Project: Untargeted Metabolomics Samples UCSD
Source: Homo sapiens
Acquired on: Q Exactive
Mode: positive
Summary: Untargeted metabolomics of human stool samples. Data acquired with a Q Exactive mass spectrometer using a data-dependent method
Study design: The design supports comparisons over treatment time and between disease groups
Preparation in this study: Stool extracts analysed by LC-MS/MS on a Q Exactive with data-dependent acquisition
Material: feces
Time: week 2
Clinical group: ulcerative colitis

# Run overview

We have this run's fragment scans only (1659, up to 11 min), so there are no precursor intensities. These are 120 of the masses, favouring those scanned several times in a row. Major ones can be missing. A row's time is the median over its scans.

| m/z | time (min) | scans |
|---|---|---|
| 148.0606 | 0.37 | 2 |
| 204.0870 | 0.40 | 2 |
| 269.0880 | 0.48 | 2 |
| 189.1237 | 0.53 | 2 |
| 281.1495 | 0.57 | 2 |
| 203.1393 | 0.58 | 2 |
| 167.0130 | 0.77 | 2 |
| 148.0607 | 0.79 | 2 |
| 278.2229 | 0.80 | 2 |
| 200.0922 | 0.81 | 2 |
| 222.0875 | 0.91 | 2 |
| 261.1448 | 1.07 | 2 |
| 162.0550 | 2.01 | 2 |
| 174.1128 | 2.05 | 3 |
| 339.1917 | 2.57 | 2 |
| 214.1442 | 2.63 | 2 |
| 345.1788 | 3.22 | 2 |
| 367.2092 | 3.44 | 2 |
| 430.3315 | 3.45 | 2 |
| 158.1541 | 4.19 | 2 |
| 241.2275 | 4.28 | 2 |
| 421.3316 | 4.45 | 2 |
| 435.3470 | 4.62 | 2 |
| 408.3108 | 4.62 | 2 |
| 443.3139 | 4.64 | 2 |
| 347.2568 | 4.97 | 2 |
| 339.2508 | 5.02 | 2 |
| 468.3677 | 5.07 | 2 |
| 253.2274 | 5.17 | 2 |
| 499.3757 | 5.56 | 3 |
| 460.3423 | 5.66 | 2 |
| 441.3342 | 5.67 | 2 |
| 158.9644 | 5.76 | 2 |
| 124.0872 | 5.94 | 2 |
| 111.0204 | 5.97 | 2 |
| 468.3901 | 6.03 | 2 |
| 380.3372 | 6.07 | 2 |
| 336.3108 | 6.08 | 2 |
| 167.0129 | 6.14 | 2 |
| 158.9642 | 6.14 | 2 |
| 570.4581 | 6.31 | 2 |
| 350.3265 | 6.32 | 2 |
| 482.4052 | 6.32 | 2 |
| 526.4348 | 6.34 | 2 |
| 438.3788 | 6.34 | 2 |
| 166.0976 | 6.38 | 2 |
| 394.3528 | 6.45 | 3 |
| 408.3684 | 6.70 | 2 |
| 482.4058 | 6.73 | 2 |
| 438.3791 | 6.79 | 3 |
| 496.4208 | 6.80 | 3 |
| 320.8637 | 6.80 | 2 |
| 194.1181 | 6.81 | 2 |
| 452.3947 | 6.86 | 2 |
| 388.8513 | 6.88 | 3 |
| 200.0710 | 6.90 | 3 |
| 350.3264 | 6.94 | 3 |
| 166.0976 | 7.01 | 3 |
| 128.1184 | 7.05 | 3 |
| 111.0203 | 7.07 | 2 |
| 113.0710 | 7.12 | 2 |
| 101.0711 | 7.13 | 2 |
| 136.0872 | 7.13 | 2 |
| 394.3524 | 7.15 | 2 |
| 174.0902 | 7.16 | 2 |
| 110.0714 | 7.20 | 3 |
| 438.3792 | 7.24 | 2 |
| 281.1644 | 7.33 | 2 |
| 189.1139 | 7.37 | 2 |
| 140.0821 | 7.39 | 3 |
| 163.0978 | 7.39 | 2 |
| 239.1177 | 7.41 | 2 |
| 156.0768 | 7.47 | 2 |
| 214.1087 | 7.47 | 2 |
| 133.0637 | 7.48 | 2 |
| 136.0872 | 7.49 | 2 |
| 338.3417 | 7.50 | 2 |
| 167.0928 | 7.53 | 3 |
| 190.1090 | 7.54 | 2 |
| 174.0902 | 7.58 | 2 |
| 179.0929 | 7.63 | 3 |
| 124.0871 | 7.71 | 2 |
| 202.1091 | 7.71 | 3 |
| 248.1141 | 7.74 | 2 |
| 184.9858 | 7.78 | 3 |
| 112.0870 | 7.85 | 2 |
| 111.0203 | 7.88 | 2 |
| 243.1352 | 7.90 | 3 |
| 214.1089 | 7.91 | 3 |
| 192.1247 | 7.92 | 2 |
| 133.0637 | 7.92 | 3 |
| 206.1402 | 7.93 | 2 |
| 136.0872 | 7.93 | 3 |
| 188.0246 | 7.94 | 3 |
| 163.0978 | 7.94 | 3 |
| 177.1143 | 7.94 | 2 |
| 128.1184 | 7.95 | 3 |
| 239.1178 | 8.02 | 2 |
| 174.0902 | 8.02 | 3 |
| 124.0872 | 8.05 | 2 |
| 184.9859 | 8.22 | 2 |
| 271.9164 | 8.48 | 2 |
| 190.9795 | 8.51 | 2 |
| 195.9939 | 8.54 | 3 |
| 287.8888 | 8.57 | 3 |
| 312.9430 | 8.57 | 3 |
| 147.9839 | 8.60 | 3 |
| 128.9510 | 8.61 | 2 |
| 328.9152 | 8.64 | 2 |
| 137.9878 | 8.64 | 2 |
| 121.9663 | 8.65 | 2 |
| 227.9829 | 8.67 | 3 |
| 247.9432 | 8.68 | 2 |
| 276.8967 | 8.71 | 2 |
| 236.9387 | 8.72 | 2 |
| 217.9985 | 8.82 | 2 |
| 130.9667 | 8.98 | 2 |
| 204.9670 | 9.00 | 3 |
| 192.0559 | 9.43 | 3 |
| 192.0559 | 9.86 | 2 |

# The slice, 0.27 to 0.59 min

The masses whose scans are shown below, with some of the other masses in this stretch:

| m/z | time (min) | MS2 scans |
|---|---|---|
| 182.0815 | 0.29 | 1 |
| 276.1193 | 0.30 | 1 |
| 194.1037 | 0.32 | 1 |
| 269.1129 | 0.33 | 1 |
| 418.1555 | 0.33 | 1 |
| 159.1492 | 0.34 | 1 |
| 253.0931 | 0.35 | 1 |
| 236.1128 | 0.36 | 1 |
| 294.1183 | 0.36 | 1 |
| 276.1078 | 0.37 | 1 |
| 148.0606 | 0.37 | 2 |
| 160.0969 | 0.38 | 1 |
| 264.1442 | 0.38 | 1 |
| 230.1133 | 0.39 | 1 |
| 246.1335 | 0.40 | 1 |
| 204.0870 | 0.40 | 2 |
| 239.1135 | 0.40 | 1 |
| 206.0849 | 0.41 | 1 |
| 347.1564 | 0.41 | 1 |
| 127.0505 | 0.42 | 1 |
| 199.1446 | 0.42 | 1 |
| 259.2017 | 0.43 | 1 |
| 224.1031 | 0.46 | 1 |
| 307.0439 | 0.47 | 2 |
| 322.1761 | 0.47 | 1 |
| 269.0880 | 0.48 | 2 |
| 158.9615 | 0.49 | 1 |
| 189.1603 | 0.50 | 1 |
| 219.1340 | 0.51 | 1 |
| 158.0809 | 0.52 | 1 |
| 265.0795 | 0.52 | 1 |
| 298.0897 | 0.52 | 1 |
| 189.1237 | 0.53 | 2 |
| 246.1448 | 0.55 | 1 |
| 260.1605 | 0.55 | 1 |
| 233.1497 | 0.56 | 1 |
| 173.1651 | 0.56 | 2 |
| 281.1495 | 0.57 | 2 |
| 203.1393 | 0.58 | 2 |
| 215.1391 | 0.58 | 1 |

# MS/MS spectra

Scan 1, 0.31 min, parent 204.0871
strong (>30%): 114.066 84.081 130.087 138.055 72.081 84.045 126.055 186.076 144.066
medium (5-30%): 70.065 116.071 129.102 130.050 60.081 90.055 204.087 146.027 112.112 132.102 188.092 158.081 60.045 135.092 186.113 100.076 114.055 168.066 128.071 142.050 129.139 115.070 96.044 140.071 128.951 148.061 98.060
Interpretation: C8H14NO5+; most likely C8H13NO5 as [M+H]+. No structure assigned. (p = 0.82).
Annotated peaks: 204.087: C8H14NO5+ (precursor); 186.076: C8H12NO4+ loss of H2O; 168.066: C8H10NO3+ loss of 2 H2O; 158.081: C7H12NO3+ loss of CH2O2; 148.061: C5H10NO4+ loss of C3H4O; 144.066: C6H10NO3+ loss of C2H4O2; 142.050: C6H8NO3+ loss of C2H6O2; 140.071: C7H10NO2+ loss of CH2O2 + H2O; 138.055: C7H8NO2+; 132.102: C6H14NO2+ loss of C2O3; 130.087: C6H12NO2+ loss of C2H2O3; 130.050: C5H8NO3+ loss of C3H6O2; 128.071: C6H10NO2+ loss of C2H4O3; 126.055: C6H8NO2+ loss of C2H6O3; 114.055: C5H8NO2+ loss of C3H6O3; 100.076: C5H10NO+; 98.060: C5H8NO+; 96.044: C5H6NO+; 90.055: C3H8NO2+; 84.081: C5H10N+; 84.045: C4H6NO+; 72.081: C4H10N+; 70.065: C4H8N+; 60.081: C3H10N+; 60.045: C2H6NO+
Chance of each structure for C8H13NO5 [M+H]+: N2-Acetyl-aminoadipate, CC(=O)NC(CCCC(=O)O)C(=O)O: 9%; 2-(propanoylamino)pentanedioic acid, CCC(=O)NC(CCC(=O)O)C(=O)O: 6%; other: 85%

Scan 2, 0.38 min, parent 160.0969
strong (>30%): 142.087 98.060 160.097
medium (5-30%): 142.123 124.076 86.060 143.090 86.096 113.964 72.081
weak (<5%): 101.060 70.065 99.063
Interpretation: Ion formula C7H14NO3+; adduct and structure open. (p = 1.00). Likely class: Pyrrolidines.
Annotated peaks: 160.097: C7H14NO3+ (precursor); 142.087: C7H12NO2+ loss of H2O; 124.076: C7H10NO+ loss of 2 H2O; 101.060: C5H9O2+ loss of C2H5NO; 98.060: C5H8NO+ loss of C2H6O2; 86.096: C5H12N+ loss of C2H2O3; 86.060: C4H8NO+ loss of C3H6O2; 72.081: C4H10N+ loss of C3H4O3

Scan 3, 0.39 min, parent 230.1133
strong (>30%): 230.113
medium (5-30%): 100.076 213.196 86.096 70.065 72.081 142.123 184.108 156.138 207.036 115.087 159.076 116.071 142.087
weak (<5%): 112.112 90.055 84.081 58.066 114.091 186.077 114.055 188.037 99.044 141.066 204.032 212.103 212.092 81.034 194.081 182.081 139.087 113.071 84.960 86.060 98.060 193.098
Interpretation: C9H16N3O4+; most likely C9H15N3O4 as [M+H]+. No structure assigned. (p = 0.74).
Annotated peaks: 230.113: C9H16N3O4+ (precursor); 212.103: C9H14N3O3+ loss of H2O; 186.077: C8H12NO4+ loss of CH4N2; 184.108: C8H14N3O2+ loss of CH2O2; 159.076: C6H11N2O3+ loss of C3H5NO; 142.123: C8H16NO+ loss of CN2O3; 142.087: C7H12NO2+ loss of C2H4N2O2; 141.066: C6H9N2O2+ loss of C3H7NO2; 139.087: C7H11N2O+ loss of C2H5NO3; 116.071: C5H10NO2+; 115.087: C5H11N2O+; 114.091: C6H12NO+; 114.055: C5H8NO2+; 113.071: C5H9N2O+; 112.112: C7H14N+; 100.076: C5H10NO+; 99.044: C5H7O2+; 98.060: C5H8NO+; 90.055: C3H8NO2+; 86.096: C5H12N+; 86.060: C4H8NO+; 84.081: C5H10N+; 81.034: C5H5O+; 72.081: C4H10N+; 70.065: C4H8N+; 58.066: C3H8N+

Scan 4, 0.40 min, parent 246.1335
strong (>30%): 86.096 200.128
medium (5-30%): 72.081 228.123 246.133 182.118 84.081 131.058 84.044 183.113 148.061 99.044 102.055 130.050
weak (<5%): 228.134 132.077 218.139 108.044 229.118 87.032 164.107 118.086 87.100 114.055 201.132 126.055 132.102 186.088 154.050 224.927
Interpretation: Ion formula C11H20NO5+; adduct and structure open. (p = 0.95). Likely class: Carboxylic acids and derivatives.
Annotated peaks: 246.133: C11H20NO5+ (precursor); 228.123: C11H18NO4+ loss of H2O; 218.139: C10H20NO4+ loss of CO; 200.128: C10H18NO3+ loss of CH2O2; 182.118: C10H16NO2+ loss of CH2O2 + H2O; 148.061: C5H10NO4+ loss of C6H10O; 130.050: C5H8NO3+; 108.044: C6H6NO+; 102.055: C4H8NO2+; 99.044: C5H7O2+; 86.096: C5H12N+; 84.081: C5H10N+; 84.044: C4H6NO+; 72.081: C4H10N+

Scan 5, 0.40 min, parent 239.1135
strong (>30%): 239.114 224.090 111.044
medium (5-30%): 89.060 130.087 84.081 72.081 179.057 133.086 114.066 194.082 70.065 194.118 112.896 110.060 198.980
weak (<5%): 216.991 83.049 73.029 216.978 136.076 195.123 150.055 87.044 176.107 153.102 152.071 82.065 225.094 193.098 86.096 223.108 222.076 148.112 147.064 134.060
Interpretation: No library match. Tentative formulas, best first: C10H15N4O3+ 0.88. Top candidate: [M+H]+ of C10H14N4O3. Assuming C10H15N4O3+: assigned ions: 179.057 C7H7N4O2+, 153.102 C8H13N2O+, 152.071 C8H10NO2+, 150.055 C8H8NO2+, 136.076 C8H10NO+, 134.060 C8H8NO+, 133.086 C6H13O3+, 130.087 C6H12NO2+, 114.066 C4H8N3O+, 111.044 C6H7O2+, 110.060 C6H8NO+, 89.060 C4H9O2+, 87.044 C4H7O2+, 86.096 C5H12N+, 84.081 C5H10N+, 83.049 C5H7O+, 82.065 C5H8N+, 73.029 C3H5O2+, 72.081 C4H10N+, 70.065 C4H8N+. Neutral losses: CO2 to 195.123.

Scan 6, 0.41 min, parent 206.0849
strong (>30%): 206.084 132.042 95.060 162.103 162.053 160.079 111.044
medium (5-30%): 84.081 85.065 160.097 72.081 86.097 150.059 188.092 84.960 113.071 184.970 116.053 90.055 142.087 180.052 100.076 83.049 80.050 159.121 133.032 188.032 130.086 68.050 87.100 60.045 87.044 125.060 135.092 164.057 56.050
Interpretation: Best ion formula, uncertain: C8H16NO3S+. The call may need more than this one scan.

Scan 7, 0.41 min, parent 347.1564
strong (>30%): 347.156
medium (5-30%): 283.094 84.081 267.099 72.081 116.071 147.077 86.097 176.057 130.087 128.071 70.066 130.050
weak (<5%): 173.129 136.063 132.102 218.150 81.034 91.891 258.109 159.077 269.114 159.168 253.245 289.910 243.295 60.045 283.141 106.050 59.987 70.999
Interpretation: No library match. No formula scored well. Neutral losses: CH2O2 + H2O to 283.141. Small ions: 173.129 C8H17N2O2+, 159.077 C6H11N2O3+, 147.077 C5H11N2O3+, 132.102 C6H14NO2+, 130.087 C6H12NO2+, 130.050 C5H8NO3+, 128.071 C6H10NO2+, 116.071 C5H10NO2+, 106.050 C3H8NO3+, 86.097 C5H12N+, 84.081 C5H10N+, 81.034 C5H5O+, 72.081 C4H10N+, 70.066 C4H8N+, 60.045 C2H6NO+.

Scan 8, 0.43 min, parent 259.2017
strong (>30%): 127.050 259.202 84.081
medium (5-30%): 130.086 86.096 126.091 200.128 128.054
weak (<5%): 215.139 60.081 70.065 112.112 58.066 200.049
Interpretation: Ion formula C13H27N2O3+; adduct and structure open. (p = 0.99). Likely class: Carboxylic acids and derivatives.
Annotated peaks: 259.202: C13H27N2O3+ (precursor); 215.139: C10H19N2O3+ loss of C3H8; 200.128: C10H18NO3+ loss of C3H9N; 130.086: C6H12NO2+; 127.050: C5H7N2O2+; 126.091: C7H12NO+; 86.096: C5H12N+; 84.081: C5H10N+; 60.081: C3H10N+

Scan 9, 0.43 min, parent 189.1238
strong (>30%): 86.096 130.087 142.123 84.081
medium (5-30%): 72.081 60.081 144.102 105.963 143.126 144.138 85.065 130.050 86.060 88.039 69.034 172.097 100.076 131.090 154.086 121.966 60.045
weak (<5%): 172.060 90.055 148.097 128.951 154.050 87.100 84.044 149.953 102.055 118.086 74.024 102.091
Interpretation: C8H17N2O3+; most likely C8H16N2O3 as [M+H]+. No structure assigned. (p = 0.85). Likely class: Carboxylic acids and derivatives.
Annotated peaks: 172.097: C8H14NO3+ loss of NH3; 154.086: C8H12NO2+ loss of H2O + NH3; 148.097: C6H14NO3+ loss of C2H3N; 144.102: C7H14NO2+ loss of CH3NO; 130.087: C6H12NO2+ loss of C2H5NO; 130.050: C5H8NO3+ loss of C3H9N; 100.076: C5H10NO+ loss of C3H7NO2; 90.055: C3H8NO2+ loss of C5H9NO; 88.039: C3H6NO2+; 86.096: C5H12N+; 86.060: C4H8NO+; 85.065: C5H9O+; 84.081: C5H10N+; 84.044: C4H6NO+; 72.081: C4H10N+; 69.034: C4H5O+; 60.081: C3H10N+; 60.045: C2H6NO+
Chance of each structure for C8H16N2O3 [M+H]+: N-alpha-acetyllysine, CC(=O)NC(CCCCN)C(=O)O: 28%; 4-(3-aminobutanoylamino)butanoic acid, CC(N)CC(=O)NCCCC(=O)O: 4%; other: 68%

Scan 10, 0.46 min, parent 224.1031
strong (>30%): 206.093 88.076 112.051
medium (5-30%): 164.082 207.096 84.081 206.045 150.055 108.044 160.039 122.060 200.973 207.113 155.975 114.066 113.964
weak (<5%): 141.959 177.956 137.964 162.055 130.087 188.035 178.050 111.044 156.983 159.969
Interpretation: Ion formula C10H14N3O3+; adduct and structure open. (p = 0.97).
Annotated peaks: 206.093: C10H12N3O2+ loss of H2O; 164.082: C8H10N3O+ loss of C2H4O2; 162.055: C9H8NO2+ loss of CH6N2O; 160.039: C9H6NO2+; 150.055: C8H8NO2+ loss of C2H6N2O; 122.060: C7H8NO+; 114.066: C4H8N3O+; 112.051: C4H6N3O+; 108.044: C6H6NO+; 88.076: C4H10NO+; 84.081: C5H10N+

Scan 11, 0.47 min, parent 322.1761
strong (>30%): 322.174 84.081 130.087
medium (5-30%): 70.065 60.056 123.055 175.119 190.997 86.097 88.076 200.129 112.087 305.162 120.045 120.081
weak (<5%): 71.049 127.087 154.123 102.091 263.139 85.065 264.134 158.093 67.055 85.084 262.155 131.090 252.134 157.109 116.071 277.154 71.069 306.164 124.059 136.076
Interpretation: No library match. Tentative formulas, best first: C16H24N3O4+ 0.50. Small ions: 154.123 C9H16NO+, 130.087 C6H12NO2+, 127.087 C6H11N2O+, 123.055 C6H7N2O+, 120.081 C8H10N+, 112.087 C5H10N3+, 102.091 C5H12NO+, 88.076 C4H10NO+, 86.097 C5H12N+, 85.065 C5H9O+, 84.081 C5H10N+, 71.049 C4H7O+, 70.065 C4H8N+.

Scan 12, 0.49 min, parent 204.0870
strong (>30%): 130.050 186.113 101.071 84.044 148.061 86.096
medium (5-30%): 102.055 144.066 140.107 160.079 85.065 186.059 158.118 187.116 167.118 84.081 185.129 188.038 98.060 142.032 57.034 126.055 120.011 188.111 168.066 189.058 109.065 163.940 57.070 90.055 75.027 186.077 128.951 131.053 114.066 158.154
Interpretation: C8H14NO5+; most likely C8H13NO5 as [M+H]+. No structure assigned. (p = 0.96). Likely class: Carboxylic acids and derivatives.
Annotated peaks: 186.077: C8H12NO4+ loss of H2O; 168.066: C8H10NO3+ loss of 2 H2O; 148.061: C5H10NO4+ loss of C3H4O; 144.066: C6H10NO3+ loss of C2H4O2; 130.050: C5H8NO3+ loss of C3H6O2; 126.055: C6H8NO2+ loss of C2H6O3; 109.065: C7H9O+ loss of CH5NO4; 102.055: C4H8NO2+; 98.060: C5H8NO+; 90.055: C3H8NO2+; 86.096: C5H12N+; 85.065: C5H9O+; 84.081: C5H10N+; 84.044: C4H6NO+; 57.070: C4H9+; 57.034: C3H5O+
Chance of each structure for C8H13NO5 [M+H]+: 2-(propanoylamino)pentanedioic acid, CCC(=O)NC(CCC(=O)O)C(=O)O: 24%; other: 76%

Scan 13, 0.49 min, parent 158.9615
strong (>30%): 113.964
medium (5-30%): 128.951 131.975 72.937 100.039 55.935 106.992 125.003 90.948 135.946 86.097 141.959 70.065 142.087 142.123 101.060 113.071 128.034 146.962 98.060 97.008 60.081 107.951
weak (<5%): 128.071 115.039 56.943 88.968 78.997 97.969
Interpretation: Reads as salt cluster ion. (p = 0.80)

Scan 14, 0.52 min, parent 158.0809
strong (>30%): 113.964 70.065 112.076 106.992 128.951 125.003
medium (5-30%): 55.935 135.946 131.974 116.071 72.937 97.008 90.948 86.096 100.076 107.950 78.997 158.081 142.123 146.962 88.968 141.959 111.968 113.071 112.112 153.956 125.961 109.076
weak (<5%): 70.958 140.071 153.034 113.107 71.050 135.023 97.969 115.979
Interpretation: Likely N-acetylproline, CC(=O)N1CCCC1C(=O)O (C7H11NO3, [M+H]+). Some main peaks are unassigned, so the spectrum may be mixed.

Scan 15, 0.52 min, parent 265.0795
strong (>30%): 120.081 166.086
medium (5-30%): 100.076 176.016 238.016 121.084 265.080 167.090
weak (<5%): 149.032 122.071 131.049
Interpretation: [M+Na]+ of C10H14N2O5; best candidate, uncertain: Thymidine, Cc1cn(C2CC(O)C(CO)O2)c(=O)[nH]c1=O. (p = 0.69).
Annotated peaks: 265.080: C10H14N2NaO5+ (precursor); 166.086: C9H12NO2+ loss of CH2NNaO3; 149.032: C5H6N2NaO2+; 120.081: C8H10N+; 100.076: C5H10NO+
Chance of each structure for C10H14N2O5 [M+Na]+: Thymidine, Cc1cn(C2CC(O)C(CO)O2)c(=O)[nH]c1=O: 69%; other: 31%

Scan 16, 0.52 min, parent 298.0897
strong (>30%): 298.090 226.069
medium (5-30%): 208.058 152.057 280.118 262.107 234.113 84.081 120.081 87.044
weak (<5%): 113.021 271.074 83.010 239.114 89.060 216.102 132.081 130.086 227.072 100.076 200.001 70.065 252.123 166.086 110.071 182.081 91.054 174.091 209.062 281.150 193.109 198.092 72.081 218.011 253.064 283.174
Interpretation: Best ion formula, uncertain: C11H17NNaO7+. (p = 0.65).
Annotated peaks: 298.090: C11H17NNaO7+ (precursor); 226.069: C8H13NNaO5+ loss of C3H4O2; 208.058: C8H11NNaO4+ loss of C3H6O3; 182.081: C9H12NO3+; 166.086: C9H12NO2+; 132.081: C9H10N+; 130.086: C6H12NO2+; 120.081: C8H10N+; 113.021: C3H6NaO3+; 100.076: C5H10NO+; 91.054: C7H7+; 89.060: C4H9O2+; 87.044: C4H7O2+; 84.081: C5H10N+; 83.010: C2H4NaO2+; 72.081: C4H10N+; 70.065: C4H8N+
Chance of each structure for C11H17NO7 [M+Na]+: CC(O)=NC1C2OCC(O2)C(O)C1OC(C)C(=O)O: 29%; other: 71%

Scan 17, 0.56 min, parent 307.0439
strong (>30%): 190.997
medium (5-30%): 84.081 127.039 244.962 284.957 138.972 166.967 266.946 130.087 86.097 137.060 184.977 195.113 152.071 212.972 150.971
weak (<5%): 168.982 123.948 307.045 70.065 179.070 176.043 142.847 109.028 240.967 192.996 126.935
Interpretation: C10H12KN4O5+; most likely C10H12N4O5 as [M+K]+. No structure assigned. This ion alone may not settle the call. (p = 0.88).
Annotated peaks: 307.045: C10H12KN4O5+ (precursor); 152.071: C8H10NO2+; 137.060: C8H9O2+; 84.081: C5H10N+; 70.065: C4H8N+

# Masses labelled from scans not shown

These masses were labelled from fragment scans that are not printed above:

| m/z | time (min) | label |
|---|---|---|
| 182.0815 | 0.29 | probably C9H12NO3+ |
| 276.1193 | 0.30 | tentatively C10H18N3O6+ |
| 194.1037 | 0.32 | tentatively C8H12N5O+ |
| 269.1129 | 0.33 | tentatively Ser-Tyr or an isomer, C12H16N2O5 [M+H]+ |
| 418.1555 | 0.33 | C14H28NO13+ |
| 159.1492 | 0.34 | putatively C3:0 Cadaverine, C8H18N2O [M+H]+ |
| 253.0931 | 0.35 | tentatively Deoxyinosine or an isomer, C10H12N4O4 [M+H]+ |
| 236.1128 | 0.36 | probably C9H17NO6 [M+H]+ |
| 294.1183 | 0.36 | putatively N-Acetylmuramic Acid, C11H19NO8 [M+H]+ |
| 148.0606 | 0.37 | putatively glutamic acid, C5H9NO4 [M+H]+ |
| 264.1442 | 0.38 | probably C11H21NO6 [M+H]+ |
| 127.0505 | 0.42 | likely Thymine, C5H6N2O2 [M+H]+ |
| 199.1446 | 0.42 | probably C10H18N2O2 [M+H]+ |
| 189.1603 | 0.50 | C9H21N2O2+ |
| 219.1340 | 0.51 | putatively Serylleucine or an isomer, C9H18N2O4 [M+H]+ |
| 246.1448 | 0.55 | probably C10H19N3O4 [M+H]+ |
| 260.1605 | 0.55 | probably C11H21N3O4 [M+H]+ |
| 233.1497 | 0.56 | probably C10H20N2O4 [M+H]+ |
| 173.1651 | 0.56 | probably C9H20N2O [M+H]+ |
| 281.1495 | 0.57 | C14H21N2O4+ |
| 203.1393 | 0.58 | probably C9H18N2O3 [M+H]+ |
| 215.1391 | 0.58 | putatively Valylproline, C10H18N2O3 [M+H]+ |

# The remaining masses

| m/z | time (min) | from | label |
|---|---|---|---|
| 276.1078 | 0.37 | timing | probably [M+H-H2O]+ of the molecule that gives 294.1183 (putatively N-Acetylmuramic Acid) |
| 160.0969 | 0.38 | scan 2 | C7H14NO3+ |
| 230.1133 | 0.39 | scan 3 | probably C9H15N3O4 [M+H]+ |
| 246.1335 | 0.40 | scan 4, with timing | probably [M+H-H2O]+ of the molecule that gives 264.1442 (C11H21NO6) |
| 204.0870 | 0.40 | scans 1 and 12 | probably C8H13NO5 [M+H]+ |
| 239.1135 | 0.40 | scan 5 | unknown |
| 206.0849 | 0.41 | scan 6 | tentatively C8H16NO3S+ |
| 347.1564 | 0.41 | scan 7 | unknown |
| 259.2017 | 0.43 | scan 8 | C13H27N2O3+ |
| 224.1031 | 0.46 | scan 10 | C10H14N3O3+ |
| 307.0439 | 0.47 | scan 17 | probably C10H12N4O5 [M+K]+ |
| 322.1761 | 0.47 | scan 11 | unknown |
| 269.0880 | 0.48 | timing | probably [M+H]+ of the molecule that gives 307.0439 (C10H12N4O5) |
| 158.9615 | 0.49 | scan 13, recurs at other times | probably a salt cluster ion (perhaps background, or a peak's tail) |
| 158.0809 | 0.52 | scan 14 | likely N-acetylproline, C7H11NO3 [M+H]+ (the spectrum may be mixed) |
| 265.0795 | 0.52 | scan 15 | tentatively Thymidine, C10H14N2O5 [M+Na]+ |
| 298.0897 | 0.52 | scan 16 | tentatively C11H17NNaO7+ |
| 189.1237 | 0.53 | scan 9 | probably C8H16N2O3 [M+H]+ |

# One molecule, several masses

- At 0.36 min, 2 masses probably come from one molecule, putatively N-Acetylmuramic Acid (C11H19NO8): 294.1183 [M+H]+ and 276.1078 [M+H-H2O]+.
- At 0.38 min, 2 masses probably come from one molecule, C11H21NO6: 264.1442 [M+H]+ and 246.1335 [M+H-H2O]+.
- At 0.47 min, 2 masses probably come from one molecule, C10H12N4O5: 307.0439 [M+K]+ and 269.0880 [M+H]+.